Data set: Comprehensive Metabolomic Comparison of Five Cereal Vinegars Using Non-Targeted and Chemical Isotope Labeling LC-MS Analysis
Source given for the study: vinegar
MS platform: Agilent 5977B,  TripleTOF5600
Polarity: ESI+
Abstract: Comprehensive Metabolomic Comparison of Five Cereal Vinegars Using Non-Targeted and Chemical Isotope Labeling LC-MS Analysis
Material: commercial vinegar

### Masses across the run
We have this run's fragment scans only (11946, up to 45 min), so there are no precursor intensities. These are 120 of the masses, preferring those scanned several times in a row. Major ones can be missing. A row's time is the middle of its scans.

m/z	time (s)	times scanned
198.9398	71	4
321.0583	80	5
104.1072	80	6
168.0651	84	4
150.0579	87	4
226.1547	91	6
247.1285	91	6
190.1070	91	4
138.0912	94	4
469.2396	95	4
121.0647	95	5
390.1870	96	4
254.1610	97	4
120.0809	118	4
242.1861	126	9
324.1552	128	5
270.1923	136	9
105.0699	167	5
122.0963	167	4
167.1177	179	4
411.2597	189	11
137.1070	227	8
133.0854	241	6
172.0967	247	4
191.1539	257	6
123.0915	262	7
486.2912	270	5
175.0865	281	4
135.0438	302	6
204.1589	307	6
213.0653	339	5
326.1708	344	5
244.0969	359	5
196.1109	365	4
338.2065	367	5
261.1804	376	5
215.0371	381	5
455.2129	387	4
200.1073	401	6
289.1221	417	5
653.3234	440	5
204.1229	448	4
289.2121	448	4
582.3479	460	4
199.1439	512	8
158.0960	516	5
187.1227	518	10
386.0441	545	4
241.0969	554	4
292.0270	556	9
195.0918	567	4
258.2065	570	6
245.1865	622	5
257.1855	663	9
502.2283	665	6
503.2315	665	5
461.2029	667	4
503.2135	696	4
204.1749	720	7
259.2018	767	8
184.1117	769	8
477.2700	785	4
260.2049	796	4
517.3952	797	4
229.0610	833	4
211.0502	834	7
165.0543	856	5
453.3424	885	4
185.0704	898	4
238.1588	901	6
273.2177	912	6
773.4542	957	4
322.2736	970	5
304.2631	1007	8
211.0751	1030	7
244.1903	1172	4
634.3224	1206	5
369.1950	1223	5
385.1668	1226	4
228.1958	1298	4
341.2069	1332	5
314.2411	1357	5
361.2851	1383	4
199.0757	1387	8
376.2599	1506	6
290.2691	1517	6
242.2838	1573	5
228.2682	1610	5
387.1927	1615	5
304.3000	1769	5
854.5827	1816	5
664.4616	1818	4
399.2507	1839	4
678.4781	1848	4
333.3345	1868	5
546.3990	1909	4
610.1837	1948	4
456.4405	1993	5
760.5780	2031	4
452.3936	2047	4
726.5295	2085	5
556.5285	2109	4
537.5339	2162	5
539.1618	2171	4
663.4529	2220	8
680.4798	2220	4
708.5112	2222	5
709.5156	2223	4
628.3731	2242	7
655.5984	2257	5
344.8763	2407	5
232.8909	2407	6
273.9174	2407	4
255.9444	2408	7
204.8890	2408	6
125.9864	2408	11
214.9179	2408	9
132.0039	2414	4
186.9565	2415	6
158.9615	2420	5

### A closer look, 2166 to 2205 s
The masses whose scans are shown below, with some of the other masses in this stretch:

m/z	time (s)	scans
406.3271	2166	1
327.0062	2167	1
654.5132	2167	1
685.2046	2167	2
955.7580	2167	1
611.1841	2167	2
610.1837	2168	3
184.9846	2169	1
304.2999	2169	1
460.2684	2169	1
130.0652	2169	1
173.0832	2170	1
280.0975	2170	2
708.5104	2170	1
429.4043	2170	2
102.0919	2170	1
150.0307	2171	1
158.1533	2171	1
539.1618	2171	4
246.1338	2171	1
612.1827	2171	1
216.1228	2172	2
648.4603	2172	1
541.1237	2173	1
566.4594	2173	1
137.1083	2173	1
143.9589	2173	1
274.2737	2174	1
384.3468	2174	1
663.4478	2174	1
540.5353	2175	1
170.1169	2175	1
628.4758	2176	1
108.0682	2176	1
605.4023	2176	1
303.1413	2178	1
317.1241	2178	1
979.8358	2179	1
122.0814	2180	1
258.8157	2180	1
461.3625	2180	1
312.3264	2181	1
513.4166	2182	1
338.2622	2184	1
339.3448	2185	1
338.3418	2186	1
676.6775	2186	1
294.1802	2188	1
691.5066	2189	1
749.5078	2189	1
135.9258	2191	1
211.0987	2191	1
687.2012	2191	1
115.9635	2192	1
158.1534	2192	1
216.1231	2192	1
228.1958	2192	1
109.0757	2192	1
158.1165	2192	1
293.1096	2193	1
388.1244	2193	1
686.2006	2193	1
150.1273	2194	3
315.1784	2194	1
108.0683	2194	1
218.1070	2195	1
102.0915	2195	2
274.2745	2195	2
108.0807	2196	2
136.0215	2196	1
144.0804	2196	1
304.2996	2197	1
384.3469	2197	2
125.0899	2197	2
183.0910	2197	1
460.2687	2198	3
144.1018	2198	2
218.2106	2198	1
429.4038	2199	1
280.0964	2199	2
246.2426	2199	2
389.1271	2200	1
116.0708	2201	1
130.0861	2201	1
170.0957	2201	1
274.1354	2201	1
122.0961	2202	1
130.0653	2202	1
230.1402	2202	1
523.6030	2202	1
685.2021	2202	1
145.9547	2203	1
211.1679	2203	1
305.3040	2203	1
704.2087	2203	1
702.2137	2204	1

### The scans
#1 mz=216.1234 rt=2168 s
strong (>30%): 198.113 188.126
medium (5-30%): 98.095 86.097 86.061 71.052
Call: Precursor loses H2O to 198.113. Small ions: 86.097 C5H12N+, 86.061 C4H8NO+. Often a marker: 86.097 (leucine or isoleucine immonium); isomers are possible.

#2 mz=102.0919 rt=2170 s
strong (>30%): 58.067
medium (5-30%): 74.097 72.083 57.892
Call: Precursor loses CO to 74.097. Small ions: 74.097 C4H12N+.

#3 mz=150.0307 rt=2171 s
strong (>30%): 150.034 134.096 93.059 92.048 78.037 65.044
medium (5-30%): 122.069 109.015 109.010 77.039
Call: Small ions: 77.039 C6H5+.

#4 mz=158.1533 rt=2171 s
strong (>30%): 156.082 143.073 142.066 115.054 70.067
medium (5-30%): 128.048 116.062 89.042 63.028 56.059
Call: Not annotated.

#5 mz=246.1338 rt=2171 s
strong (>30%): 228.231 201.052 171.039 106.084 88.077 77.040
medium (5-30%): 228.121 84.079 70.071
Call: Best ion formula, uncertain: C11H20NO5+. This spectrum alone may not be enough to confirm it.

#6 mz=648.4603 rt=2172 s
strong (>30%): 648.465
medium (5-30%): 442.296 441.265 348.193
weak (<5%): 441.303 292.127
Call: Ranked ion formulas (unconfirmed): C34H67NO8P+ 0.34; C41H62NO5+ 0.16.

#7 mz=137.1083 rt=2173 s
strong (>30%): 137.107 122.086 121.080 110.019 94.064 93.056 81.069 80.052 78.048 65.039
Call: Small ions: 65.039 C5H5+.

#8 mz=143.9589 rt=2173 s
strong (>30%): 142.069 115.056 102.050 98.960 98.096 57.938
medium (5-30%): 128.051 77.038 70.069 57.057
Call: Unknown.

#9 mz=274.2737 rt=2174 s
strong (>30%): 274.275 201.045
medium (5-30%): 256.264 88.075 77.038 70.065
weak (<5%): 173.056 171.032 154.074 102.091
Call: The ion is C16H36NO2+.

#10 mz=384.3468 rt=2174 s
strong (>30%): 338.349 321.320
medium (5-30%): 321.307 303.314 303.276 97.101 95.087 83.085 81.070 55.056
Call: Best ion formula, uncertain: C23H46NO3+. This scan alone may not settle the call. Much of the strong signal is not assigned to this ion.

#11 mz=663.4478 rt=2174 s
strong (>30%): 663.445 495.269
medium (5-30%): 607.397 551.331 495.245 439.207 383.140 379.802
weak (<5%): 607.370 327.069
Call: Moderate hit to Tris(2,4-di-tert-butylphenyl)phosphate, CC(C)(C)c1ccc(OP(=O)(Oc2ccc(C(C)(C)C)cc2C(C)(C)C)Oc2ccc(C(C)(C)C)cc2C(C)(C)C)c(C(C)(C)C)c1; C42H63O4P as [M+H]+. The formula is firmer than the structure.
Annotated peaks:
- 383.140 C22H24O4P+
- 439.207 C26H32O4P+
- 495.269 C30H40O4P+ (C12H24 lost)
- 551.331 C34H48O4P+ (C8H16 lost)
- 607.397 C38H56O4P+ (C4H8 lost)

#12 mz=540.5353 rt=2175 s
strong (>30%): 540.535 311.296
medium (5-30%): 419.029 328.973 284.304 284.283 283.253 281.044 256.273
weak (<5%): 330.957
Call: Best ion formula, uncertain: C34H70NO3+. This scan alone may not settle the call.

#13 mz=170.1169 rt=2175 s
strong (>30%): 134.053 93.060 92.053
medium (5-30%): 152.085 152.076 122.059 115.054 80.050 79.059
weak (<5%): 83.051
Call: The ion is C9H16NO2+. Much of the strong signal is not assigned to this ion.

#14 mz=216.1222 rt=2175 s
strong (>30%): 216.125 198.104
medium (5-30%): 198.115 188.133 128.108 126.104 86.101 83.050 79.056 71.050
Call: Best ion formula, uncertain: C10H18NO4+.

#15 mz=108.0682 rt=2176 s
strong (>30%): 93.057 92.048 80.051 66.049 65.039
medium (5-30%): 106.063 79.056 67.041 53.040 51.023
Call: Small ions: 80.051 C5H6N+, 65.039 C5H5+, 51.023 C4H3+.

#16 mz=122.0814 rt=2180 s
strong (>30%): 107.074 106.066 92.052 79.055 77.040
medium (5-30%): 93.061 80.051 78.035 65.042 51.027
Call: No annotation.

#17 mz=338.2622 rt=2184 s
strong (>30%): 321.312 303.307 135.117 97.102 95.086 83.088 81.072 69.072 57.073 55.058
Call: Small ions: 135.117 C10H15+, 97.102 C7H13+, 95.086 C7H11+.

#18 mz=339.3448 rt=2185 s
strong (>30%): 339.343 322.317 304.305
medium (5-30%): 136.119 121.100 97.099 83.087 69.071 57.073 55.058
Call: Best ion formula, uncertain: C22H44NO+. The selected precursor is its M+1 isotope peak.

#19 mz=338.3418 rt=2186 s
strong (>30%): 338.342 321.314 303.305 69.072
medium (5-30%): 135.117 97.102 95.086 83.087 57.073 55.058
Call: The ion is C22H44NO+. Confidence 1.00. Class: Fatty Acyls.
Annotated peaks:
- 83.087 C6H11+
- 95.086 C7H11+
- 97.102 C7H13+
- 135.117 C10H15+
- 303.305 C22H39+ (H2O + NH3 lost)
- 321.314 C22H41O+ (NH3 lost)
- 338.342 C22H44NO+ precursor

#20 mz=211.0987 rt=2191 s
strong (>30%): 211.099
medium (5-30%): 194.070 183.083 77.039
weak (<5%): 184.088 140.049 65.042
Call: Precursor loses C6H10O4 to 65.042. Small ions: 77.039 C6H5+.

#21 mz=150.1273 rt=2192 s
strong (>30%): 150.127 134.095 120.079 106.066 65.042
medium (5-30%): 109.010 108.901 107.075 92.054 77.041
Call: The ion is C10H16N+.

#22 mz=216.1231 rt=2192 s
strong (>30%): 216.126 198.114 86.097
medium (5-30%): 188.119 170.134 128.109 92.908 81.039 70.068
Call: Best ion formula, uncertain: C10H18NO4+. This scan alone may not settle the call. Confidence 0.78.
Annotated peaks:
- 86.097 C5H12N+ (C5H6O4 lost)
- 198.114 C10H16NO3+ (H2O lost)
- 216.126 C10H18NO4+ precursor

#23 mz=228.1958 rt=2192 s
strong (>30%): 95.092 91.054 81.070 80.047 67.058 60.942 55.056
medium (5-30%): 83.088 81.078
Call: The ion is C13H26NO2+.

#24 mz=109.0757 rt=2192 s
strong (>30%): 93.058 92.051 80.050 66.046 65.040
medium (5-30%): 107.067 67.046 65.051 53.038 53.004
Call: Ion C6H9N2+, likely [M+H]+ of C6H8N2; structure open. Confidence 0.94.
Annotated peaks:
- 53.038 C4H5+ (C2H4N2 lost)
- 65.040 C5H5+ (CH4N2 lost)
- 80.050 C5H6N+ (CH3N lost)
- 93.058 C6H7N+•

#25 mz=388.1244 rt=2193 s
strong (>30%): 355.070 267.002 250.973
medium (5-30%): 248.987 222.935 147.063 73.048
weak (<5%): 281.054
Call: Reads as siloxane background ion. Confidence 0.95.

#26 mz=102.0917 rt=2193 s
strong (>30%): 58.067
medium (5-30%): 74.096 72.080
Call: Best ion formula, uncertain: C5H12NO+. This spectrum alone may not be enough to confirm it. Much of the strong signal is not assigned to this ion.

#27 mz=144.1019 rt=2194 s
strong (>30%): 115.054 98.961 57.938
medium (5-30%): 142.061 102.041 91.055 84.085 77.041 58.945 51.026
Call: Best ion formula, uncertain: C7H14NO2+. This spectrum alone may not be enough to confirm it. Much of the strong signal is not assigned to this ion.

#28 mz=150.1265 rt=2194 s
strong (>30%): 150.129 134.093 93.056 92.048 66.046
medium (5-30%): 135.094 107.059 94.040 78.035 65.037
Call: Best ion formula, uncertain: C10H16N+. This scan alone may not settle the call.

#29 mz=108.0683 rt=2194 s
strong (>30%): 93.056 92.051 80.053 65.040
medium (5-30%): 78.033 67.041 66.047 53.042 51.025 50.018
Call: Small ions: 92.051 C6H6N+, 65.040 C5H5+.

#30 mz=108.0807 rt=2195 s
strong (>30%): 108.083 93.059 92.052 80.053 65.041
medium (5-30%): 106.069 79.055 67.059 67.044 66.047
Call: Small ions: 79.055 C6H7+.

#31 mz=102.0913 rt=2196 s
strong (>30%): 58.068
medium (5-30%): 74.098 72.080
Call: Best ion formula, uncertain: C5H12NO+. This spectrum alone may not be enough to confirm it. Much of the strong signal is not assigned to this ion.

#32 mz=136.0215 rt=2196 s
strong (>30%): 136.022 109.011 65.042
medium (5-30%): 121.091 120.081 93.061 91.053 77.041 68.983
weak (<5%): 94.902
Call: The ion is C7H6NS+.

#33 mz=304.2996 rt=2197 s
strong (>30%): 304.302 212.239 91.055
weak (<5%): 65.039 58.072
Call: The ion is C21H38N+. Confidence 1.00.
Annotated peaks:
- 65.039 C5H5+
- 91.055 C7H7+
- 212.239 C14H30N+ (C7H8 lost)
- 304.302 C21H38N+ precursor

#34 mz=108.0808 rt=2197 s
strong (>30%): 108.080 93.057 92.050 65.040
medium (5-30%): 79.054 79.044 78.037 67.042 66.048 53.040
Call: Best ion formula, uncertain: C7H10N+. This spectrum alone may not be enough to confirm it. Confidence 0.54.
Annotated peaks:
- 79.054 C6H7+ (CH3N lost)
- 92.050 C6H6N+ (CH4 lost)
- 93.057 C6H7N+•
- 108.080 C7H10N+ precursor

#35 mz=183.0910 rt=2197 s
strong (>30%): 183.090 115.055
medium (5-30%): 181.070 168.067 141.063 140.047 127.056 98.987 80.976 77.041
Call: Small ions: 115.055 C9H7+.

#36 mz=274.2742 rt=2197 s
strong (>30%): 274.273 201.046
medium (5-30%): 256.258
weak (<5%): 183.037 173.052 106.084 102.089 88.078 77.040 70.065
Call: Best ion formula, uncertain: C16H36NO2+. This spectrum alone may not be enough to confirm it.

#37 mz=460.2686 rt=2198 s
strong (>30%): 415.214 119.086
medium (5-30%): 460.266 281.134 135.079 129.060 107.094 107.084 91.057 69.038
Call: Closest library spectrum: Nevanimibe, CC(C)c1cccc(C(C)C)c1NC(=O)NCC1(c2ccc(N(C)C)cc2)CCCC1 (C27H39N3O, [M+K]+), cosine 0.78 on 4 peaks; too weak to name it. Precursor loses C2H7N to 415.214. Small ions: 119.086 C9H11+.

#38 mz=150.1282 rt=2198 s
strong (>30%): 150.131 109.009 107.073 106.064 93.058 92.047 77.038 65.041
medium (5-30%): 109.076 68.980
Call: No confident match or formula.

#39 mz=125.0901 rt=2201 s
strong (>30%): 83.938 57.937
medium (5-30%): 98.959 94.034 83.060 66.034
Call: Best ion formula, uncertain: C6H10N3+. The selected precursor is its M+1 isotope peak.

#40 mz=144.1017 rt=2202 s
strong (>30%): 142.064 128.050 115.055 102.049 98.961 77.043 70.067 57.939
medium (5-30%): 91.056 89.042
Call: Best ion formula, uncertain: C7H14NO2+. This spectrum alone may not be enough to confirm it. Much of the strong signal is not assigned to this ion.

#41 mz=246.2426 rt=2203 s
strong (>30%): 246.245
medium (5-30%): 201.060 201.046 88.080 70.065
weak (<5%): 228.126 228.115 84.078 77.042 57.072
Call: The ion is C14H32NO2+.

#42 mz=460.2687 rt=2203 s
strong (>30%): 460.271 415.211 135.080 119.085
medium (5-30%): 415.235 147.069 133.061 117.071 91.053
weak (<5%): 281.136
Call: Precursor loses C2H7N to 415.211. Small ions: 117.071 C9H9+.

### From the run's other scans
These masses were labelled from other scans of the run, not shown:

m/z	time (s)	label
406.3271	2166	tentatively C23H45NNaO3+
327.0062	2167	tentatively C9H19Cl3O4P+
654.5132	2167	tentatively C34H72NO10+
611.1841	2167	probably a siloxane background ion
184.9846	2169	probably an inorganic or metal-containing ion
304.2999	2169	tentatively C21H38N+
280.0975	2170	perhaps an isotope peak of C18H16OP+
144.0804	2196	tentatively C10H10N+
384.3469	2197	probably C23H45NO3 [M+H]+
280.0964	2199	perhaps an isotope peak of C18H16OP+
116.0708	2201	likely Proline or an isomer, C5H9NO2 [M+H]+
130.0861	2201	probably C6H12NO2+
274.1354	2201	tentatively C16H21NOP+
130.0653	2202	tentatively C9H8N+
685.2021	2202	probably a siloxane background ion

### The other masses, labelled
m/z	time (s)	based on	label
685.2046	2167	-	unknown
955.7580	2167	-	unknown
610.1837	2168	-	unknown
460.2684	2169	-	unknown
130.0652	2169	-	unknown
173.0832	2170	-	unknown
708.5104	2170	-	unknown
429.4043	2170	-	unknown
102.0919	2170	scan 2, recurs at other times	unknown (perhaps background, or a peak's tail)
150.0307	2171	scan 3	unknown
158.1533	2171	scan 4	unknown
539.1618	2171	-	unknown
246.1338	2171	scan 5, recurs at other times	tentatively C11H20NO5+ (perhaps background, or a peak's tail)
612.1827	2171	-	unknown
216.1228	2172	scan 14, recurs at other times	tentatively C10H18NO4+ (perhaps background, or a peak's tail)
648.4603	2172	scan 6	unknown
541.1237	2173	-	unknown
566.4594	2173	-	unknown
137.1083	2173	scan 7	unknown
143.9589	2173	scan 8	unknown
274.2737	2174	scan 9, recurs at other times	probably C16H36NO2+ (perhaps background, or a peak's tail)
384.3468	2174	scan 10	tentatively C23H46NO3+ (the spectrum may be mixed)
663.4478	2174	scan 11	tentatively Tris(2,4-di-tert-butylphenyl)phosphate or an isomer, C42H63O4P [M+H]+, usually a lab contaminant
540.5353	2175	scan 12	tentatively C34H70NO3+
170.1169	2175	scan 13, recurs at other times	probably C9H16NO2+ (the spectrum may be mixed) (perhaps background, or a peak's tail)
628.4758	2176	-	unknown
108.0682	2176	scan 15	unknown
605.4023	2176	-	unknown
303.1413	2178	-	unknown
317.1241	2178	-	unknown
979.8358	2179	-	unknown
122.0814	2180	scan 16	unknown
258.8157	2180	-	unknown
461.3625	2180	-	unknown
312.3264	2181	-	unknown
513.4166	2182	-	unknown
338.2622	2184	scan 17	unknown
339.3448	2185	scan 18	perhaps an isotope peak of C22H44NO+
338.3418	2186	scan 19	C22H44NO+
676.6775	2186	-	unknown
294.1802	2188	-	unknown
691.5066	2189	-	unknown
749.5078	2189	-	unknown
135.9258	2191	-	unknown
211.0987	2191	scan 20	unknown
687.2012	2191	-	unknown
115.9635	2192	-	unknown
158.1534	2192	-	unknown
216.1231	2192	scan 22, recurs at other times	tentatively C10H18NO4+ (perhaps background, or a peak's tail)
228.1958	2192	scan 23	probably C13H26NO2+
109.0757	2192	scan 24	probably C6H8N2 [M+H]+
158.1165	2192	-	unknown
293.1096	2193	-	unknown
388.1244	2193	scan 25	probably a siloxane background ion
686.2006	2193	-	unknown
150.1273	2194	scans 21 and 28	probably C10H16N+
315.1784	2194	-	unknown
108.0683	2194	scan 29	unknown
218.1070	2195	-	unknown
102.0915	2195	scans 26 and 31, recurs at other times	tentatively C5H12NO+ (the spectrum may be mixed) (perhaps background, or a peak's tail)
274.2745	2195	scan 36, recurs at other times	tentatively C16H36NO2+ (perhaps background, or a peak's tail)
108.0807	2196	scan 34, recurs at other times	tentatively C7H10N+ (perhaps background, or a peak's tail)
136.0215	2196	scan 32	probably C7H6NS+
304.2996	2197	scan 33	C21H38N+
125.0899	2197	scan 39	perhaps an isotope peak of C6H10N3+
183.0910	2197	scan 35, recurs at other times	unknown (perhaps background, or a peak's tail)
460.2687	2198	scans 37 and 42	unknown
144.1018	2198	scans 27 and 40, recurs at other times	tentatively C7H14NO2+ (the spectrum may be mixed) (perhaps background, or a peak's tail)
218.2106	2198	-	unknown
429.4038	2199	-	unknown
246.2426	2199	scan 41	probably C14H32NO2+
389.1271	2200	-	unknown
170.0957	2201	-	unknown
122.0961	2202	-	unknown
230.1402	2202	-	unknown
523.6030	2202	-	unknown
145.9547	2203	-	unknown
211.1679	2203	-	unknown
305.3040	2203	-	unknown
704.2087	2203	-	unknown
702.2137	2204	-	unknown